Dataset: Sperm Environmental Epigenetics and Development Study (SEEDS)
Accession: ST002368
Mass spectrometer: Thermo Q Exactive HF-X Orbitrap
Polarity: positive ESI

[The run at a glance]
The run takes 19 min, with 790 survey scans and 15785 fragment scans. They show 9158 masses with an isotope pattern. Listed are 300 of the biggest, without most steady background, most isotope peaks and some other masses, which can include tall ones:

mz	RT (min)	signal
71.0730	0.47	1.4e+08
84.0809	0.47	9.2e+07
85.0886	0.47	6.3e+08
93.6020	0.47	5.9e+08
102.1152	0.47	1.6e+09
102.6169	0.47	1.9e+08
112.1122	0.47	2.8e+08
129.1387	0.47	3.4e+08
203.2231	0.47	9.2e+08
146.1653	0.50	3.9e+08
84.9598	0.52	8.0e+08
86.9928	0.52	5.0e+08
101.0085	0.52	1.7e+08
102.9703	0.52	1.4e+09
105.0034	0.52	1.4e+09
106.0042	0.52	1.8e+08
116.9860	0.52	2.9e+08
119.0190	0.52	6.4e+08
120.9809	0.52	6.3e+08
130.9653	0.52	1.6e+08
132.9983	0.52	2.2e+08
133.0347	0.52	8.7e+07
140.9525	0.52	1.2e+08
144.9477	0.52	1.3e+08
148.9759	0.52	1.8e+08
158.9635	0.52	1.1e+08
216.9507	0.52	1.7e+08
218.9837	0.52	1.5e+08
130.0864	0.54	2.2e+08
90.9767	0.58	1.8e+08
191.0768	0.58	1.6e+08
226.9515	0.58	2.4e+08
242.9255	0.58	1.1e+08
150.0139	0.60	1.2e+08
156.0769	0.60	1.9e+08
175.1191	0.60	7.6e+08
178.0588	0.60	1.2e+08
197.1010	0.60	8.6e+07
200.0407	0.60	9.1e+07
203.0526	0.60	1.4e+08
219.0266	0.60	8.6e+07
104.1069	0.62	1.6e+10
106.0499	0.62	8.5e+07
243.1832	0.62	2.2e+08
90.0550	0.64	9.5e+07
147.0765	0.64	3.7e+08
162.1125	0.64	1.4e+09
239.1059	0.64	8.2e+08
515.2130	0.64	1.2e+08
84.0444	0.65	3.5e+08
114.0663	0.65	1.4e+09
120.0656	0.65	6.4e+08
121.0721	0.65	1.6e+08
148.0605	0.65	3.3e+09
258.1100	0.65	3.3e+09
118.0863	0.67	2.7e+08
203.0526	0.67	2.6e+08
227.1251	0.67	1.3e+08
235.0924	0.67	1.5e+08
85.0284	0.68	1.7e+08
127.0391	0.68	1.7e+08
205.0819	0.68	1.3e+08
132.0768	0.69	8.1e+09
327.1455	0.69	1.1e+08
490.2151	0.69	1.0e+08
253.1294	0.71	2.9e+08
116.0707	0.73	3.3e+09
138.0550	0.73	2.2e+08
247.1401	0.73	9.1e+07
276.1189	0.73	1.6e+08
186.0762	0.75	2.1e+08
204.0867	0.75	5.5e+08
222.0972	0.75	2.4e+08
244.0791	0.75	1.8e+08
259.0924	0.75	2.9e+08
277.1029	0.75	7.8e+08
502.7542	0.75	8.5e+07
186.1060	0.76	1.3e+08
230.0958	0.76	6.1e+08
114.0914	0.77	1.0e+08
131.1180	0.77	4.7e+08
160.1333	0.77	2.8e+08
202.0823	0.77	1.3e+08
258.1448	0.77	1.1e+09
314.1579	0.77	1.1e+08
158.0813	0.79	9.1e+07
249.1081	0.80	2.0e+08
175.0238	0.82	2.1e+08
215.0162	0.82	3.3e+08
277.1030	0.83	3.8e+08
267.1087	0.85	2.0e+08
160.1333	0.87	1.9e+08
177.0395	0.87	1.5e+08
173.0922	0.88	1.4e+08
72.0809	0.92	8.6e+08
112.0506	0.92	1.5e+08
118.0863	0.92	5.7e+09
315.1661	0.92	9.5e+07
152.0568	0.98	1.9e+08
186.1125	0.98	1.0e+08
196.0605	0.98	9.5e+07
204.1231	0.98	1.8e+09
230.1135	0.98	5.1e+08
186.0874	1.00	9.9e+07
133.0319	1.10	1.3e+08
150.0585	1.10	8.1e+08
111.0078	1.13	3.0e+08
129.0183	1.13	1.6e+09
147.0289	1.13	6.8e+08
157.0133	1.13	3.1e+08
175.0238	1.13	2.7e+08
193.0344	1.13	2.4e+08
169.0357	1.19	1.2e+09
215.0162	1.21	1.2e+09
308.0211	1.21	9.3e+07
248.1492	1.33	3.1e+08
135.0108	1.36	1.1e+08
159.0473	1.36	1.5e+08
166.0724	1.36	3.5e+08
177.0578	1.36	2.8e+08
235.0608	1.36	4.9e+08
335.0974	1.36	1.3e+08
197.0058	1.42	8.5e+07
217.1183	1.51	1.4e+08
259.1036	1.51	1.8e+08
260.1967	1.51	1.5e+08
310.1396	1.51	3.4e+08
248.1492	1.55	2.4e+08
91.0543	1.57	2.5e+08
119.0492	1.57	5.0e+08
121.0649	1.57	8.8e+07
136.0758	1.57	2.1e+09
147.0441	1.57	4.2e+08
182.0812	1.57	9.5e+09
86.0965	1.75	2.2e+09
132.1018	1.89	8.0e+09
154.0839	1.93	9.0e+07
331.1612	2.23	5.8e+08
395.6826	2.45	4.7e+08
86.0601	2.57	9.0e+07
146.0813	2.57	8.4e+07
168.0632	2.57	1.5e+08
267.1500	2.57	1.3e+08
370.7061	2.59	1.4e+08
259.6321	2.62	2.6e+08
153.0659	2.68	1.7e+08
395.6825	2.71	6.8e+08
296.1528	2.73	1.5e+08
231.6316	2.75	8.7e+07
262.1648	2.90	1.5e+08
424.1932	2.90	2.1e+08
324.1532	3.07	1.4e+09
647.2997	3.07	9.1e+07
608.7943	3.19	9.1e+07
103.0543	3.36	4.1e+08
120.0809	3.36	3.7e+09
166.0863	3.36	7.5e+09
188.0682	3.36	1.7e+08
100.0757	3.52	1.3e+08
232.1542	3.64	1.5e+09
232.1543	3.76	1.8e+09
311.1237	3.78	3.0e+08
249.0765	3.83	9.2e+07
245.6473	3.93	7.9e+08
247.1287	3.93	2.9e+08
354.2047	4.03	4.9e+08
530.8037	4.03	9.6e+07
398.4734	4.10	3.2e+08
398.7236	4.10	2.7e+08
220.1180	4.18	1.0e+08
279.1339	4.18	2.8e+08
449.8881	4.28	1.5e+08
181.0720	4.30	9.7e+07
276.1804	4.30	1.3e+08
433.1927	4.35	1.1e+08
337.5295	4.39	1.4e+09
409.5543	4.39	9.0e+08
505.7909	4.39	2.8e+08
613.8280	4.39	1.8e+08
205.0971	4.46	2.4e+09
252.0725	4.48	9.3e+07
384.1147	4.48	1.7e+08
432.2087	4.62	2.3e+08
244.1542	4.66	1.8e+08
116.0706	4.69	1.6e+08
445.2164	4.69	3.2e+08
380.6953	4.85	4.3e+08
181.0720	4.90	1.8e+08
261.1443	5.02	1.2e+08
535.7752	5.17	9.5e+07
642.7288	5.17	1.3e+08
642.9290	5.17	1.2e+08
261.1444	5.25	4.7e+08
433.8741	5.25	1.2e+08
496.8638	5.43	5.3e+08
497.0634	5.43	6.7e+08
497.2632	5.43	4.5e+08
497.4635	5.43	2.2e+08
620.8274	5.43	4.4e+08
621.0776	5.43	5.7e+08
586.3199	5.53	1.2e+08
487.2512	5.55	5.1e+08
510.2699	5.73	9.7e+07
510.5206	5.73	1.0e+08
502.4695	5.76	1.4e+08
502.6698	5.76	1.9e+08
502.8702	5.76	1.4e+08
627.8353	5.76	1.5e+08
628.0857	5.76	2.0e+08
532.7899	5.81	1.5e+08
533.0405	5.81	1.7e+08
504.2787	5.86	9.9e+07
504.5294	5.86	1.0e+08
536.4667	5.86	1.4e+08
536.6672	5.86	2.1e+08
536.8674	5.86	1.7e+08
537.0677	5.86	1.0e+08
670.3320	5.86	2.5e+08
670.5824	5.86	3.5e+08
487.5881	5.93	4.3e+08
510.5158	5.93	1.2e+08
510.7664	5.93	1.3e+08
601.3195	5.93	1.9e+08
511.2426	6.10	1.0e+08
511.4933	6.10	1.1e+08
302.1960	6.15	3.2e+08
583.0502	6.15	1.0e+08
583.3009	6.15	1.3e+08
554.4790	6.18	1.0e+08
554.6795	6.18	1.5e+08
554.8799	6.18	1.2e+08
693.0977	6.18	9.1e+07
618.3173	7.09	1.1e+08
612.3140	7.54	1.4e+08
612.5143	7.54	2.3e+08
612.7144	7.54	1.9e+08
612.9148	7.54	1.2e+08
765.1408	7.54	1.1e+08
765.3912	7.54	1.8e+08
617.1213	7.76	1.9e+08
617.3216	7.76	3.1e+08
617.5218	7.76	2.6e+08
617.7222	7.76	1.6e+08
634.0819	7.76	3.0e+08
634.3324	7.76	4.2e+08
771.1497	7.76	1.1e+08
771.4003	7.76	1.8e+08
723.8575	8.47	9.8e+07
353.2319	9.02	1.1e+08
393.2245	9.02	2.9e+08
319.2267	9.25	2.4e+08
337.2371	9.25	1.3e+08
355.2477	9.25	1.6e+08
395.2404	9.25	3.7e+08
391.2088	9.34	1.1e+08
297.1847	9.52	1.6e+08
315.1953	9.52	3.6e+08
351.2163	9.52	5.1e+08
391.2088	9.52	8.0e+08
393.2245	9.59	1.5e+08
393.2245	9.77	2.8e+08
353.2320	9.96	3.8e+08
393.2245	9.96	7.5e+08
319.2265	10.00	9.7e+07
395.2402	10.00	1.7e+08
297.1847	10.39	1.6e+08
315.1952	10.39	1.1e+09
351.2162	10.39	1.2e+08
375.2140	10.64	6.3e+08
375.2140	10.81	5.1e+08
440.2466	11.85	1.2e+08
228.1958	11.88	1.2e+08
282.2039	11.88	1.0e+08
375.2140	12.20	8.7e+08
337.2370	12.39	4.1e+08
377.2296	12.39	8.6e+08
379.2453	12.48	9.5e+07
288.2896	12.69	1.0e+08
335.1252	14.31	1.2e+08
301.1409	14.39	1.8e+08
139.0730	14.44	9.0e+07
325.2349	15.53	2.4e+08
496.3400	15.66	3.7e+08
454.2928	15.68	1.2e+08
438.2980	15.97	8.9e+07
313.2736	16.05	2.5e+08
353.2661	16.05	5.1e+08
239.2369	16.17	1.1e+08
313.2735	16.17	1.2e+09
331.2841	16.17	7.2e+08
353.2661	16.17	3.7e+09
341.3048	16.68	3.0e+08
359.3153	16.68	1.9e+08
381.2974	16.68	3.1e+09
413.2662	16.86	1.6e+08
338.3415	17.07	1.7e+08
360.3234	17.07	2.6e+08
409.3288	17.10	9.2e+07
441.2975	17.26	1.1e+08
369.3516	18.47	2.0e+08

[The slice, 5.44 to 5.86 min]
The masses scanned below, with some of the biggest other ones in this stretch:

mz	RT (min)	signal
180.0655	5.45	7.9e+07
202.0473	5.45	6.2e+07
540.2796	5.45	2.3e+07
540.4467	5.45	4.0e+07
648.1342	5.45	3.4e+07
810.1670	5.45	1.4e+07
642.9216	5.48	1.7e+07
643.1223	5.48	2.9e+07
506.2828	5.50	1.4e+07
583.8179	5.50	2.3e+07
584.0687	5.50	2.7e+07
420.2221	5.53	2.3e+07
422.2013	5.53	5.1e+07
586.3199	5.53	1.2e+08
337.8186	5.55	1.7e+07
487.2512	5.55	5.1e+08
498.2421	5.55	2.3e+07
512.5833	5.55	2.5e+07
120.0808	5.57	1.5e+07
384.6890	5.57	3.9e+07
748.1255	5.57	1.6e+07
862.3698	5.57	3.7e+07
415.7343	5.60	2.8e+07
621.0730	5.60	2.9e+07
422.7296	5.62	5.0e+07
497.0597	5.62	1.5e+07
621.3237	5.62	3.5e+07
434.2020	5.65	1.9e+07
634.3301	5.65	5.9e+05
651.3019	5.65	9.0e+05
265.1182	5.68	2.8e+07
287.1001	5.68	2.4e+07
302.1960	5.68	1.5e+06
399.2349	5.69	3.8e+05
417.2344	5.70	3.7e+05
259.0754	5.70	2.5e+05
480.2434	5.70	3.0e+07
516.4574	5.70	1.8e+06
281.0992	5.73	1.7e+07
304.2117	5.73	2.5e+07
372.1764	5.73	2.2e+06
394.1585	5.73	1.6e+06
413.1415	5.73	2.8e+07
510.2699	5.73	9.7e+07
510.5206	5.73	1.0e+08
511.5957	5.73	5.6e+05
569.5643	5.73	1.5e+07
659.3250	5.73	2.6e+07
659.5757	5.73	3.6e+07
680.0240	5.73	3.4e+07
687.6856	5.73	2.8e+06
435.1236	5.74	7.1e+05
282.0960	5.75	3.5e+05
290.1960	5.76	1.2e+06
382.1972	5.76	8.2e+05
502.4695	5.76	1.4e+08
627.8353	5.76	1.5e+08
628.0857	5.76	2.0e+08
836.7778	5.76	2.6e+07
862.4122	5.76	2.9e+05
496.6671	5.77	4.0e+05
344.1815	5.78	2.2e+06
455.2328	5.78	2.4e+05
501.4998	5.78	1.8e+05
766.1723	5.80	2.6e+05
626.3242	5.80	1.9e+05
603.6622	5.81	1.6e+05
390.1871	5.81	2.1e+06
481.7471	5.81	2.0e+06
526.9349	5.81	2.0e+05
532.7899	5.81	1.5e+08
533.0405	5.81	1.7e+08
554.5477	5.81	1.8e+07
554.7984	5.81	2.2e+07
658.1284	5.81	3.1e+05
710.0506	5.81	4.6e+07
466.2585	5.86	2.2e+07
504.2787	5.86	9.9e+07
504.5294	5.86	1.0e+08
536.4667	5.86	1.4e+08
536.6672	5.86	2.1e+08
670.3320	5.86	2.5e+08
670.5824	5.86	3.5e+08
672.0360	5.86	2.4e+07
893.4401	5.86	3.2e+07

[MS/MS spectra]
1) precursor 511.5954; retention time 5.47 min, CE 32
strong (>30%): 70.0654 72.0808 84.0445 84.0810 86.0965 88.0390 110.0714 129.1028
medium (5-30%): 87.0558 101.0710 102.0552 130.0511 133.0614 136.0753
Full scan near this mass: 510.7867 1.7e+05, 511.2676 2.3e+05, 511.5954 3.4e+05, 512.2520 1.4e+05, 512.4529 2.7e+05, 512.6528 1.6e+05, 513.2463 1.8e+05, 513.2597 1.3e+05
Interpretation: By mass alone: 129.1028 C6H13N2O+, 110.0714 C5H8N3+, 102.0552 C4H8NO2+, 101.0710 C4H9N2O+, 88.0390 C3H6NO2+, 87.0558 C3H7N2O+, 86.0965 C5H12N+, 84.0810 C5H10N+, 84.0445 C4H6NO+, 72.0808 C4H10N+, 70.0654 C4H8N+. The spectrum may be mixed.

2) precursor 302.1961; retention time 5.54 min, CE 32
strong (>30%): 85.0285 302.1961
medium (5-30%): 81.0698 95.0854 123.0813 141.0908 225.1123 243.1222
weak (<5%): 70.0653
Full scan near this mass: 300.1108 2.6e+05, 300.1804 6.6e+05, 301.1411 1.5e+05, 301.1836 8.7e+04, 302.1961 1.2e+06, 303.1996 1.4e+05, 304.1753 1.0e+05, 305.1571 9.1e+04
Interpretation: Lipid: CAR 8:1;O (C15H27NO5, [M+H]+).
Assigned peaks: 302.1961: C15H28NO5+ precursor; 243.1222: C12H19O5+; 225.1123: C12H17O4+; 141.0908: C8H13O2+; 123.0813: C8H11O+; 95.0854: C7H11+; 85.0285: C4H5O2+; 81.0698: C6H9+; 70.0653: C4H8N+

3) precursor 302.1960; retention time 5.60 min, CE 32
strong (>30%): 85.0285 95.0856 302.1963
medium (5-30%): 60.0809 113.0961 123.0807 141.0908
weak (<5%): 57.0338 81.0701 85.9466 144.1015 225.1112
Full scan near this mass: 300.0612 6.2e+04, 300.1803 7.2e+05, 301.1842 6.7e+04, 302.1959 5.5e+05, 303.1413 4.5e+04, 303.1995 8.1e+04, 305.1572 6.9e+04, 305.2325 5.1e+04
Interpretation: acylcarnitine; CAR 8:1;O; C15H27NO5; [M+H]+. Only the carbons, unsaturation and extra oxygens of the chain are known.
Assigned peaks: 302.1963: C15H28NO5+ precursor; 144.1015: C7H14NO2+; 141.0908: C8H13O2+; 123.0807: C8H11O+; 113.0961: C7H13O+; 95.0856: C7H11+; 85.0285: C4H5O2+; 81.0701: C6H9+; 60.0809: C3H10N+; 57.0338: C3H5O+

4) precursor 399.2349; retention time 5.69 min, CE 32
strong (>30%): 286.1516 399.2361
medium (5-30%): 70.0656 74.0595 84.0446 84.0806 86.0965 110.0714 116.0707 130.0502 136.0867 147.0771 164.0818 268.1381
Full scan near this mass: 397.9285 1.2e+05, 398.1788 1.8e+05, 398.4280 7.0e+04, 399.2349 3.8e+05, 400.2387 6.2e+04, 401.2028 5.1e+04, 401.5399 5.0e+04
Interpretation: Best ion formula, uncertain: C17H31N6O5+. This spectrum alone may not be enough to confirm it. (p = 0.65).
Assigned peaks: 399.2361: C17H31N6O5+ precursor; 286.1516: C11H20N5O4+; 164.0818: C8H10N3O+; 147.0771: C5H11N2O3+; 136.0867: C7H10N3+; 130.0502: C5H8NO3+; 116.0707: C5H10NO2+; 110.0714: C5H8N3+; 86.0965: C5H12N+; 84.0806: C5H10N+; 84.0446: C4H6NO+; 74.0595: C3H8NO+; 70.0656: C4H8N+

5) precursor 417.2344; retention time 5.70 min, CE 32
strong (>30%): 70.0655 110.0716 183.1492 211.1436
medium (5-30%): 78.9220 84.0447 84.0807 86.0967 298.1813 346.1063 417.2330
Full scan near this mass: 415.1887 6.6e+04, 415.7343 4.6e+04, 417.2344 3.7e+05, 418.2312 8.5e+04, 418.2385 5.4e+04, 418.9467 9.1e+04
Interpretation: Likely formula C18H32N4O7 ([M+H]+, ion C18H33N4O7+). (p = 0.98). Likely class: Polypeptides.
Assigned peaks: 417.2330: C18H33N4O7+ precursor; 211.1436: C11H19N2O2+; 183.1492: C10H19N2O+; 110.0716: C5H8N3+; 86.0967: C5H12N+; 84.0807: C5H10N+; 84.0447: C4H6NO+; 70.0655: C4H8N+
Structure candidates for C18H32N4O7 [M+H]+, most likely first: CC(C)CC(NC(=O)C1CCCN1)C(=O)NC(CO)C(=O)NC(C(=O)O)C(C)O (in silico), p=0.12; CCC(C)C(NC(=O)C1CCCN1)C(=O)NC(CO)C(=O)NC(C(=O)O)C(C)O (in silico), p=0.06; none of these, p=0.82

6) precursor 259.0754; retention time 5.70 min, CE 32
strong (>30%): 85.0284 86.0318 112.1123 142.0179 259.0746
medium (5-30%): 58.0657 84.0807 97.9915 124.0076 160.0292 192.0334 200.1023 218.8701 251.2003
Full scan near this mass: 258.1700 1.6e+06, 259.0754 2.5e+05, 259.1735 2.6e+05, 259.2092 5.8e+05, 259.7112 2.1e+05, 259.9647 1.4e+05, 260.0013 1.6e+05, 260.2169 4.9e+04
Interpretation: By mass alone: 112.1123 C7H14N+, 85.0284 C4H5O2+, 84.0807 C5H10N+, 58.0657 C3H8N+. The spectrum may be mixed.

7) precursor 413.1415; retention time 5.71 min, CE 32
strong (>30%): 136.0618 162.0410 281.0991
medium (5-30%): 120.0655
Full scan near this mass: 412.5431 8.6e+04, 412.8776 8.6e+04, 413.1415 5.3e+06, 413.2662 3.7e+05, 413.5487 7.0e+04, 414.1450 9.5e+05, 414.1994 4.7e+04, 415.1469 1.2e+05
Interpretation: Level 2: N6-Threonylcarbamoyladenosine | C15H20N6O8 | [M+H]+ | CC(O)C(NC(=O)Nc1ncnc2c1ncn2C1OC(CO)C(O)C1O)C(=O)O. (Nucleosides, nucleotides, and analogues > Purine nucleosides).
Assigned peaks: 281.0991: C10H13N6O4+ (*n1cnc2c(NC(=O)NC(C(=O)O)C(C)O)ncnc21); 162.0410: C6H4N5O+; 136.0618: C5H6N5+ protonated adenine; 120.0655: C4H10NO3+ (*NC(C(=O)O)C(C)O)

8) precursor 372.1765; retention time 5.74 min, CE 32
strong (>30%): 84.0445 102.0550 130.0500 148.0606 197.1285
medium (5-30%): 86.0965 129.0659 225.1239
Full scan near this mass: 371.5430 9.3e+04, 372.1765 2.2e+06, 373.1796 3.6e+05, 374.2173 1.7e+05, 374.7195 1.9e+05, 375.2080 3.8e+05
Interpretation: Likely formula C16H25N3O7 ([M+H]+, ion C16H26N3O7+). (p = 0.93). Likely class: Polypeptides.
Assigned peaks: 225.1239: C11H17N2O3+; 197.1285: C10H17N2O2+; 148.0606: C5H10NO4+; 130.0500: C5H8NO3+; 129.0659: C5H9N2O2+; 102.0550: C4H8NO2+; 86.0965: C5H12N+; 84.0445: C4H6NO+
Structure candidates, most likely first: CC(C)CC(NC(=O)C1CCC(=O)N1)C(=O)NC(CCC(=O)O)C(=O)O as [M+H]+ (in silico), p=0.15; Glu-Leu-Glu, CC(C)CC(NC(=O)C(N)CCC(=O)O)C(=O)NC(CCC(=O)O)C(=O)O as [M+H-H2O]+, p=0.10; none of these, p=0.75

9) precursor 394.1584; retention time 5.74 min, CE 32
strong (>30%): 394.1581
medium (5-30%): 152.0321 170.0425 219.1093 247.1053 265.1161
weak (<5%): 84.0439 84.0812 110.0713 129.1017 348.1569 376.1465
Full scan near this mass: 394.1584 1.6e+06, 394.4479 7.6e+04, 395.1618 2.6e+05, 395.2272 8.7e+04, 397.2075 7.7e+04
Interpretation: Elutes with scan 8, and the two masses fit one molecule, C16H25N3O7, as [M+H]+ there and [M+Na]+ here. That would make the ion C16H25N3NaO7+.
Assigned peaks: 394.1581: C16H25N3NaO7+ precursor; 265.1161: C11H18N2NaO4+; 247.1053: C11H16N2NaO3+; 170.0425: C5H9NNaO4+; 152.0321: C5H7NNaO3+; 129.1017: C6H13N2O+; 110.0713: C5H8N3+; 84.0812: C5H10N+; 84.0439: C4H6NO+
Structure candidates for C16H25N3O7 [M+Na]+, most likely first: CCC(C)C(NC(=O)C1CCC(=O)N1)C(=O)NC(CCC(=O)O)C(=O)O (in silico), p=0.14; CC(C)CC(NC(=O)C1CCC(=O)N1)C(=O)NC(CCC(=O)O)C(=O)O (in silico), p=0.06; none of these, p=0.80

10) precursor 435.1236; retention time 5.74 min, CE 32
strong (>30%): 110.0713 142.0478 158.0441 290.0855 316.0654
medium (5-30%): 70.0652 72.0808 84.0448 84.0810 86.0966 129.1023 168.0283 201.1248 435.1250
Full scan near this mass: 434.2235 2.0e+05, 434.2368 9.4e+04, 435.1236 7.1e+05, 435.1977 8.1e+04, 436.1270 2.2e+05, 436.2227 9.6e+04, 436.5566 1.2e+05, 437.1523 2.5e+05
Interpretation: Likely N6-Threonylcarbamoyladenosine, CC(O)C(NC(=O)Nc1ncnc2c1ncn2C1OC(CO)C(O)C1O)C(=O)O (C15H20N6O8, [M+Na]+). (p = 0.73). Likely class: Purine nucleosides.
Assigned peaks: 435.1250: C15H20N6NaO8+ precursor; 316.0654: C11H11N5NaO5+; 142.0478: C4H9NNaO3+; 129.1023: C6H13N2O+; 110.0713: C5H8N3+; 86.0966: C5H12N+; 84.0810: C5H10N+; 84.0448: C4H6NO+; 72.0808: C4H10N+; 70.0652: C4H8N+
Structure candidates for C15H20N6O8 [M+Na]+, most likely first: N6-Threonylcarbamoyladenosine, CC(O)C(NC(=O)Nc1ncnc2c1ncn2C1OC(CO)C(O)C1O)C(=O)O, p=0.73; none of these, p=0.27

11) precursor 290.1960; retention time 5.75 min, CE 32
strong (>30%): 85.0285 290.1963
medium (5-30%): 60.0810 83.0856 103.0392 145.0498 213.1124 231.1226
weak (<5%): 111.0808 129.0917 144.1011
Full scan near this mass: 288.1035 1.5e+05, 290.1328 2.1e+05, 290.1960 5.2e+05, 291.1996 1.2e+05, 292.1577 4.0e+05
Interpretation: CAR 7:0;O, C14H27NO5, [M+H]+; acylcarnitine by its class-specific fragments.
Assigned peaks: 290.1963: C14H28NO5+ precursor; 231.1226: C11H19O5+; 213.1124: C11H17O4+; 145.0498: C6H9O4+; 144.1011: C7H14NO2+; 129.0917: C7H13O2+; 111.0808: C7H11O+; 103.0392: C4H7O3+; 85.0285: C4H5O2+; 83.0856: C6H11+; 60.0810: C3H10N+

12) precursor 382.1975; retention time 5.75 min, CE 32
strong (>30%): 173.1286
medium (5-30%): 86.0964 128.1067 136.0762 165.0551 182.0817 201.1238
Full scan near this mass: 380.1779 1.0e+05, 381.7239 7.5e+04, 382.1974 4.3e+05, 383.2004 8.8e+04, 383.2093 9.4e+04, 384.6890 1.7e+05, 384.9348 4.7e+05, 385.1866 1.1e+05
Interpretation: Likely formula C18H27N3O6 ([M+H]+, ion C18H28N3O6+). (p = 1.00). Likely class: Polypeptides.
Assigned peaks: 201.1238: C9H17N2O3+; 182.0817: C9H12NO3+; 173.1286: C8H17N2O2+; 165.0551: C9H9O3+; 136.0762: C8H10NO+; 128.1067: C7H14NO+; 86.0964: C5H12N+
Structure candidates for C18H27N3O6 [M+H]+, most likely first: Ser-Ile-Tyr, CCC(C)C(NC(=O)C(N)CO)C(=O)NC(Cc1ccc(O)cc1)C(=O)O, p=0.07; Ser-Leu-Tyr, CC(C)CC(NC(=O)C(N)CO)C(=O)NC(Cc1ccc(O)cc1)C(=O)O, p=0.06; none of these, p=0.87

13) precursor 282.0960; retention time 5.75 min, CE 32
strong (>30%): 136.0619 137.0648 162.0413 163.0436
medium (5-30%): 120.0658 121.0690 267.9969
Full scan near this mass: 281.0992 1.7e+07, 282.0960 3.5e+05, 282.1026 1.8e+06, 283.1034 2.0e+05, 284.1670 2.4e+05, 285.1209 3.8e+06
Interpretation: By mass alone: 162.0413 C6H4N5O+, 136.0619 C5H6N5+, 120.0658 C4H10NO3+. The spectrum may be mixed.

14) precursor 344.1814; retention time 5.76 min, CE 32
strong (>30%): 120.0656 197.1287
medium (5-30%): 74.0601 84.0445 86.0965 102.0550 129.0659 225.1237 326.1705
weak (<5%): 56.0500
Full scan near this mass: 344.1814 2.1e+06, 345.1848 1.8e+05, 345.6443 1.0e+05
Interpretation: Composition C15H26N3O6+; not identified further. (p = 1.00).
Assigned peaks: 326.1705: C15H24N3O5+; 225.1237: C11H17N2O3+; 197.1287: C10H17N2O2+; 129.0659: C5H9N2O2+; 120.0656: C4H10NO3+; 102.0550: C4H8NO2+; 86.0965: C5H12N+; 84.0445: C4H6NO+; 74.0601: C3H8NO+; 56.0500: C3H6N+

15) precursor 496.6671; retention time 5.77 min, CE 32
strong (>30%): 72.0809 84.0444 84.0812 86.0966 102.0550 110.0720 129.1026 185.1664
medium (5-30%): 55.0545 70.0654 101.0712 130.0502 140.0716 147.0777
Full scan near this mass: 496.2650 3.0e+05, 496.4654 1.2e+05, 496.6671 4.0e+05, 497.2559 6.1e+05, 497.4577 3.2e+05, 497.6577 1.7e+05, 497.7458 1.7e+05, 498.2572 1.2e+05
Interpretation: By mass alone: 130.0502 C5H8NO3+, 129.1026 C6H13N2O+, 102.0550 C4H8NO2+, 101.0712 C4H9N2O+, 86.0966 C5H12N+, 84.0812 C5H10N+, 84.0444 C4H6NO+, 72.0809 C4H10N+, 70.0654 C4H8N+, 55.0545 C4H7+. The spectrum may be mixed.

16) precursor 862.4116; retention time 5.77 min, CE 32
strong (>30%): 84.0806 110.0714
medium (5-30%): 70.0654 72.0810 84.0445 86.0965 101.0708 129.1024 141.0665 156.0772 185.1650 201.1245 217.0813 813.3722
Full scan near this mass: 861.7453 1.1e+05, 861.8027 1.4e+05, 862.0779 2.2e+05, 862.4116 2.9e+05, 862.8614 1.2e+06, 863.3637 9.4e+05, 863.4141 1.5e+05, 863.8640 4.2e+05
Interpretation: By mass alone: 156.0772 C6H10N3O2+, 141.0665 C6H9N2O2+, 129.1024 C6H13N2O+, 110.0714 C5H8N3+, 101.0708 C4H9N2O+, 86.0965 C5H12N+, 84.0806 C5H10N+, 84.0445 C4H6NO+, 72.0810 C4H10N+, 70.0654 C4H8N+. The spectrum may be mixed.

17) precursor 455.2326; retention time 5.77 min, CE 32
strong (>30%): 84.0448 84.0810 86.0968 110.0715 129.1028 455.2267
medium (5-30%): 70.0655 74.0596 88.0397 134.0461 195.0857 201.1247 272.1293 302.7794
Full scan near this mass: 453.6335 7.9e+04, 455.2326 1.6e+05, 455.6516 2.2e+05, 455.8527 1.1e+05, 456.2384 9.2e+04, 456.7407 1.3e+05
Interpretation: By mass alone: 134.0461 C5H4N5+, 129.1028 C6H13N2O+, 110.0715 C5H8N3+, 88.0397 C3H6NO2+, 86.0968 C5H12N+, 84.0810 C5H10N+, 84.0448 C4H6NO+, 74.0596 C3H8NO+, 70.0655 C4H8N+. The spectrum may be mixed.

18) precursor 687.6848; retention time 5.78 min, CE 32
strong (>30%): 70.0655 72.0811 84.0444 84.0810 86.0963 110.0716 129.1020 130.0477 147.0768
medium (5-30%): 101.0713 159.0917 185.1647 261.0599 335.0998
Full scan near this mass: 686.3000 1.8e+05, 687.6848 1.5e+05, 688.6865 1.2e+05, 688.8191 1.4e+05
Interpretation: By mass alone: 159.0917 C10H11N2+, 147.0768 C5H11N2O3+, 129.1020 C6H13N2O+, 110.0716 C5H8N3+, 101.0713 C4H9N2O+, 86.0963 C5H12N+, 84.0810 C5H10N+, 84.0444 C4H6NO+, 72.0811 C4H10N+, 70.0655 C4H8N+.

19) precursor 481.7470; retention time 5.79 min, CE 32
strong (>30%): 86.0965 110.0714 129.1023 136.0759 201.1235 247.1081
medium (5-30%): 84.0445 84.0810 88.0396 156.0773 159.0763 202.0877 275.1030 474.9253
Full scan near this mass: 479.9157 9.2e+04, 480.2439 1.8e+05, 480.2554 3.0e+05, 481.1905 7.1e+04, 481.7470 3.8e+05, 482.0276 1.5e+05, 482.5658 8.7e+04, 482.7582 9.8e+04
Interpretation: By mass alone: 159.0763 C6H11N2O3+, 156.0773 C6H10N3O2+, 136.0759 C8H10NO+, 129.1023 C6H13N2O+, 110.0714 C5H8N3+, 88.0396 C3H6NO2+, 86.0965 C5H12N+, 84.0810 C5H10N+, 84.0445 C4H6NO+.

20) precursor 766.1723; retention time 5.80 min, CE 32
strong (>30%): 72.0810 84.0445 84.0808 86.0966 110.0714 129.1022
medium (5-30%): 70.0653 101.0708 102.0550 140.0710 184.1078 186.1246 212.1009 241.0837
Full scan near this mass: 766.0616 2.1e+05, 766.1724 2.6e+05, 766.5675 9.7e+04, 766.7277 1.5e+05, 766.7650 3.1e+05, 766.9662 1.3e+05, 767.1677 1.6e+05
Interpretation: By mass alone: 140.0710 C7H10NO2+, 129.1022 C6H13N2O+, 110.0714 C5H8N3+, 102.0550 C4H8NO2+, 101.0708 C4H9N2O+, 86.0966 C5H12N+, 84.0808 C5H10N+, 84.0445 C4H6NO+, 72.0810 C4H10N+, 70.0653 C4H8N+. The spectrum may be mixed.

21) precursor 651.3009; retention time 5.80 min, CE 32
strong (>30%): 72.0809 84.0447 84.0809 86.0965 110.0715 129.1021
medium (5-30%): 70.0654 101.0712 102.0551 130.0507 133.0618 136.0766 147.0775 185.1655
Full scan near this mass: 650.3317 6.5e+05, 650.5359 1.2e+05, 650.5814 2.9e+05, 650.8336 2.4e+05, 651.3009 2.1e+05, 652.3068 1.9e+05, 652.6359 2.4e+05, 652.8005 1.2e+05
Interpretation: By mass alone: 129.1021 C6H13N2O+, 110.0715 C5H8N3+, 102.0551 C4H8NO2+, 101.0712 C4H9N2O+, 86.0965 C5H12N+, 84.0809 C5H10N+, 84.0447 C4H6NO+, 72.0809 C4H10N+, 70.0654 C4H8N+. The spectrum may be mixed.

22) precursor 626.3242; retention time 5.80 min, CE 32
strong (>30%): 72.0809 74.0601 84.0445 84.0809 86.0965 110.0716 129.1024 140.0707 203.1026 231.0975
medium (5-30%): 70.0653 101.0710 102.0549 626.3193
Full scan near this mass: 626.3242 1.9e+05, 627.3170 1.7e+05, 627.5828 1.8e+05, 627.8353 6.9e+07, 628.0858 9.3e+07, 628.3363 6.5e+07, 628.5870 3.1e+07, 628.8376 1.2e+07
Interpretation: By mass alone: 140.0707 C7H10NO2+, 129.1024 C6H13N2O+, 110.0716 C5H8N3+, 102.0549 C4H8NO2+, 101.0710 C4H9N2O+, 86.0965 C5H12N+, 84.0809 C5H10N+, 84.0445 C4H6NO+, 74.0601 C3H8NO+, 72.0809 C4H10N+, 70.0653 C4H8N+. Candidate ion formulas, none certain: C25H48N5O13+ 0.13.

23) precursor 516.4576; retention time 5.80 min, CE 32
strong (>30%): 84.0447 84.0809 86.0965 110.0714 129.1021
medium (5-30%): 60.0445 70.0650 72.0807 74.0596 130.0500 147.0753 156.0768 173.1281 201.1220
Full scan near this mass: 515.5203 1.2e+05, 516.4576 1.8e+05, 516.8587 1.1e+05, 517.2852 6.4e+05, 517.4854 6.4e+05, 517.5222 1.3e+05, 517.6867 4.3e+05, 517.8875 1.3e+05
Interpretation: By mass alone: 156.0768 C6H10N3O2+, 130.0500 C5H8NO3+, 129.1021 C6H13N2O+, 110.0714 C5H8N3+, 86.0965 C5H12N+, 84.0809 C5H10N+, 84.0447 C4H6NO+, 74.0596 C3H8NO+, 72.0807 C4H10N+, 70.0650 C4H8N+, 60.0445 C2H6NO+.

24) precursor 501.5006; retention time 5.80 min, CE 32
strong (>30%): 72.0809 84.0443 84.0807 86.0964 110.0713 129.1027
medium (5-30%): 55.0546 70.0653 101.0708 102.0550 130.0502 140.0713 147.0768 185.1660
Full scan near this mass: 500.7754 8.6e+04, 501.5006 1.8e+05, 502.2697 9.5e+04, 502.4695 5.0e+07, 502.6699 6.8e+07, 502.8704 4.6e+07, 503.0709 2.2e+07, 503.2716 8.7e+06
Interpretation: By mass alone: 147.0768 C5H11N2O3+, 140.0713 C7H10NO2+, 130.0502 C5H8NO3+, 129.1027 C6H13N2O+, 110.0713 C5H8N3+, 102.0550 C4H8NO2+, 101.0708 C4H9N2O+, 86.0964 C5H12N+, 84.0807 C5H10N+, 84.0443 C4H6NO+, 72.0809 C4H10N+, 70.0653 C4H8N+, 55.0546 C4H7+. The spectrum may be mixed.

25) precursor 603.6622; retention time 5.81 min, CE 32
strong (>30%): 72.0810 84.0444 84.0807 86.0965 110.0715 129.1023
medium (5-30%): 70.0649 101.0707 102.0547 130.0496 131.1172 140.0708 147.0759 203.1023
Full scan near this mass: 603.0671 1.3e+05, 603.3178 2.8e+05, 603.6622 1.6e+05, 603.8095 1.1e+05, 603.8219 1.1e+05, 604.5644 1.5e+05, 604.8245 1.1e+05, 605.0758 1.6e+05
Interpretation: By mass alone: 140.0708 C7H10NO2+, 130.0496 C5H8NO3+, 129.1023 C6H13N2O+, 110.0715 C5H8N3+, 102.0547 C4H8NO2+, 101.0707 C4H9N2O+, 86.0965 C5H12N+, 84.0807 C5H10N+, 84.0444 C4H6NO+, 72.0810 C4H10N+, 70.0649 C4H8N+. The spectrum may be mixed.

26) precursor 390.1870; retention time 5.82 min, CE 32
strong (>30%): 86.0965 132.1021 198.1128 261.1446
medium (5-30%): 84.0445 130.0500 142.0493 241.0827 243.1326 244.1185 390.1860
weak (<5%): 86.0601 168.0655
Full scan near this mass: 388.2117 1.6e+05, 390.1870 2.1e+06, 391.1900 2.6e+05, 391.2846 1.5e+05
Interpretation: Likely formula C16H27N3O8 ([M+H]+, ion C16H28N3O8+). (p = 0.99). Likely class: Carboxylic acids and derivatives.
Assigned peaks: 390.1860: C16H28N3O8+ precursor; 261.1446: C11H21N2O5+; 244.1185: C11H18NO5+; 241.0827: C10H13N2O5+; 198.1128: C10H16NO3+; 168.0655: C8H10NO3+; 142.0493: C6H8NO3+; 132.1021: C6H14NO2+; 130.0500: C5H8NO3+; 86.0965: C5H12N+; 86.0601: C4H8NO+; 84.0445: C4H6NO+
Structure candidates for C16H27N3O8 [M+H]+, most likely first: CC(C)CC(NC(=O)CCC(NC(=O)CCC(N)C(=O)O)C(=O)O)C(=O)O (in silico), p=0.19; none of these, p=0.81

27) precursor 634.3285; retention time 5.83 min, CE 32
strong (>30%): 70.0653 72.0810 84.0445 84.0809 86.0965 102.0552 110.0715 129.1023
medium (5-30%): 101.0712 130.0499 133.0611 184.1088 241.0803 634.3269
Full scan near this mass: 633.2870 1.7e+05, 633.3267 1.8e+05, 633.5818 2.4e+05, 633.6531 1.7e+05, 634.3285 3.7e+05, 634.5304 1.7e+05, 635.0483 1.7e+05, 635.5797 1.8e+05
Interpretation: By mass alone: 130.0499 C5H8NO3+, 129.1023 C6H13N2O+, 110.0715 C5H8N3+, 102.0552 C4H8NO2+, 101.0712 C4H9N2O+, 86.0965 C5H12N+, 84.0809 C5H10N+, 84.0445 C4H6NO+, 72.0810 C4H10N+, 70.0653 C4H8N+. The spectrum may be mixed.

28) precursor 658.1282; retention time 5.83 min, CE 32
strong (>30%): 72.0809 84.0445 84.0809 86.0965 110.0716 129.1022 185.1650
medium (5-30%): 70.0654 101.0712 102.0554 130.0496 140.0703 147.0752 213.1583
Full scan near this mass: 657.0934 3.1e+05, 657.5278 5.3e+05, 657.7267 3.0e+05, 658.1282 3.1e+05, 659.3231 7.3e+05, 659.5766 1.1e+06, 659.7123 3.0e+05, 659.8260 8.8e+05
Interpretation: By mass alone: 140.0703 C7H10NO2+, 130.0496 C5H8NO3+, 129.1022 C6H13N2O+, 110.0716 C5H8N3+, 102.0554 C4H8NO2+, 101.0712 C4H9N2O+, 86.0965 C5H12N+, 84.0809 C5H10N+, 84.0445 C4H6NO+, 72.0809 C4H10N+, 70.0654 C4H8N+. The spectrum may be mixed.

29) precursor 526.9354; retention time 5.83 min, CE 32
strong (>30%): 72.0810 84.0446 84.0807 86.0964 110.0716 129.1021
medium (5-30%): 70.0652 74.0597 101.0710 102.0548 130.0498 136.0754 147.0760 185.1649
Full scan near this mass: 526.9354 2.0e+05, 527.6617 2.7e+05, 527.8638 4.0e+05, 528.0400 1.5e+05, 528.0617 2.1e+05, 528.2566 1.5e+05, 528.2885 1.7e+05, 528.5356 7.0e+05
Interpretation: By mass alone: 147.0760 C5H11N2O3+, 130.0498 C5H8NO3+, 129.1021 C6H13N2O+, 110.0716 C5H8N3+, 102.0548 C4H8NO2+, 101.0710 C4H9N2O+, 86.0964 C5H12N+, 84.0807 C5H10N+, 84.0446 C4H6NO+, 74.0597 C3H8NO+, 72.0810 C4H10N+, 70.0652 C4H8N+. The spectrum may be mixed.

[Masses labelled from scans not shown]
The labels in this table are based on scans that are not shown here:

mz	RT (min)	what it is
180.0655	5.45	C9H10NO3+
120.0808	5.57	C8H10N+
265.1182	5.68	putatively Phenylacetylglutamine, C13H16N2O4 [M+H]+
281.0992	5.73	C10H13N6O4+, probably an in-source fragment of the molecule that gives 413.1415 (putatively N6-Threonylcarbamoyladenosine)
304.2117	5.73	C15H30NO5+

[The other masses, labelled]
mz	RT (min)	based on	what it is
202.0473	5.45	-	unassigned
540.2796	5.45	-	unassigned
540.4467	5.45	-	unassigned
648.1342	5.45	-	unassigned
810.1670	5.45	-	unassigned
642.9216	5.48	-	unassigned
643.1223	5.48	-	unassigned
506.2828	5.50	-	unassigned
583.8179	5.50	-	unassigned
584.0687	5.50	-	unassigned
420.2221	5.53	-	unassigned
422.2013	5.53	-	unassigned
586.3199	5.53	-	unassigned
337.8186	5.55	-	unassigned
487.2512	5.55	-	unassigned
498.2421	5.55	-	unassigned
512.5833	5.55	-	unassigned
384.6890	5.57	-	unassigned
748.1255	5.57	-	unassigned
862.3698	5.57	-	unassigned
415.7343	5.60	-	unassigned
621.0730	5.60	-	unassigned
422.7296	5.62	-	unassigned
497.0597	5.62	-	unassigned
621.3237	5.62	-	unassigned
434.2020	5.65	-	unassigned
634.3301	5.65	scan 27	unassigned
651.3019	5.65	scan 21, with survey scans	probably an isotope peak of 650.8001
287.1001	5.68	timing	probably [M+Na]+ of the molecule that gives 265.1182 (putatively Phenylacetylglutamine)
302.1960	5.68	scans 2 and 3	CAR 8:1;O, C15H27NO5 [M+H]+
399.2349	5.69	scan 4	tentatively C17H31N6O5+
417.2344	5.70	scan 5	probably C18H32N4O7 [M+H]+
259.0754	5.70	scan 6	unassigned
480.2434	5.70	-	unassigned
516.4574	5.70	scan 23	unassigned
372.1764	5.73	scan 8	probably C16H25N3O7 [M+H]+
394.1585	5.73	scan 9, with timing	probably [M+Na]+ of the molecule that gives 372.1764 (C16H25N3O7)
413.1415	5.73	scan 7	putatively N6-Threonylcarbamoyladenosine, C15H20N6O8 [M+H]+
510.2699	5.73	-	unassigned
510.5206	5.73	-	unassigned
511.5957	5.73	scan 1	unassigned
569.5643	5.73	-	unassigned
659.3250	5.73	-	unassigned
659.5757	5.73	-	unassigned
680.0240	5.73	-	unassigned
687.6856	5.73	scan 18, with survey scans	probably an isotope peak of 687.3517
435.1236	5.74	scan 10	likely N6-Threonylcarbamoyladenosine, C15H20N6O8 [M+Na]+
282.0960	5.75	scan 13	unassigned
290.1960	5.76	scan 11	CAR 7:0;O, C14H27NO5 [M+H]+
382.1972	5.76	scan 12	probably C18H27N3O6 [M+H]+
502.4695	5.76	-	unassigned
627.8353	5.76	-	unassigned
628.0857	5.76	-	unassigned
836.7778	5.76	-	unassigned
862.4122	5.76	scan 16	unassigned
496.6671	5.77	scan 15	unassigned
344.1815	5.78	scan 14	C15H26N3O6+
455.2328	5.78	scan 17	unassigned
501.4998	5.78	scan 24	unassigned
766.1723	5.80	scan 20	unassigned
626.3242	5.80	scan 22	unassigned
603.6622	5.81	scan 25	unassigned
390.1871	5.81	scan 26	probably C16H27N3O8 [M+H]+
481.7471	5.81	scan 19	unassigned
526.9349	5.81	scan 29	unassigned
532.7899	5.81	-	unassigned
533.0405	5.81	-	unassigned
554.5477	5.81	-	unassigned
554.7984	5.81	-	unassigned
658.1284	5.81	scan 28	unassigned
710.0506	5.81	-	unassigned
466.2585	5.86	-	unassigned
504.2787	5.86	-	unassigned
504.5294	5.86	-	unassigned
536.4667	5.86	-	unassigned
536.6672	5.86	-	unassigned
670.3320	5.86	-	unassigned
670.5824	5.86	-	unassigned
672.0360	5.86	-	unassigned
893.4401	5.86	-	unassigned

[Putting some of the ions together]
- At 5.68 min, 2 masses probably come from one molecule, putatively Phenylacetylglutamine (C13H16N2O4): 265.1182 [M+H]+ and 287.1001 [M+Na]+.
- At 5.73 min, 2 masses probably come from one molecule, putatively N6-Threonylcarbamoyladenosine (C15H20N6O8): 413.1415 [M+H]+ and 281.0992 fragment.
- At 5.73 min, 2 masses probably come from one molecule, C16H25N3O7: 372.1764 [M+H]+ and 394.1585 [M+Na]+.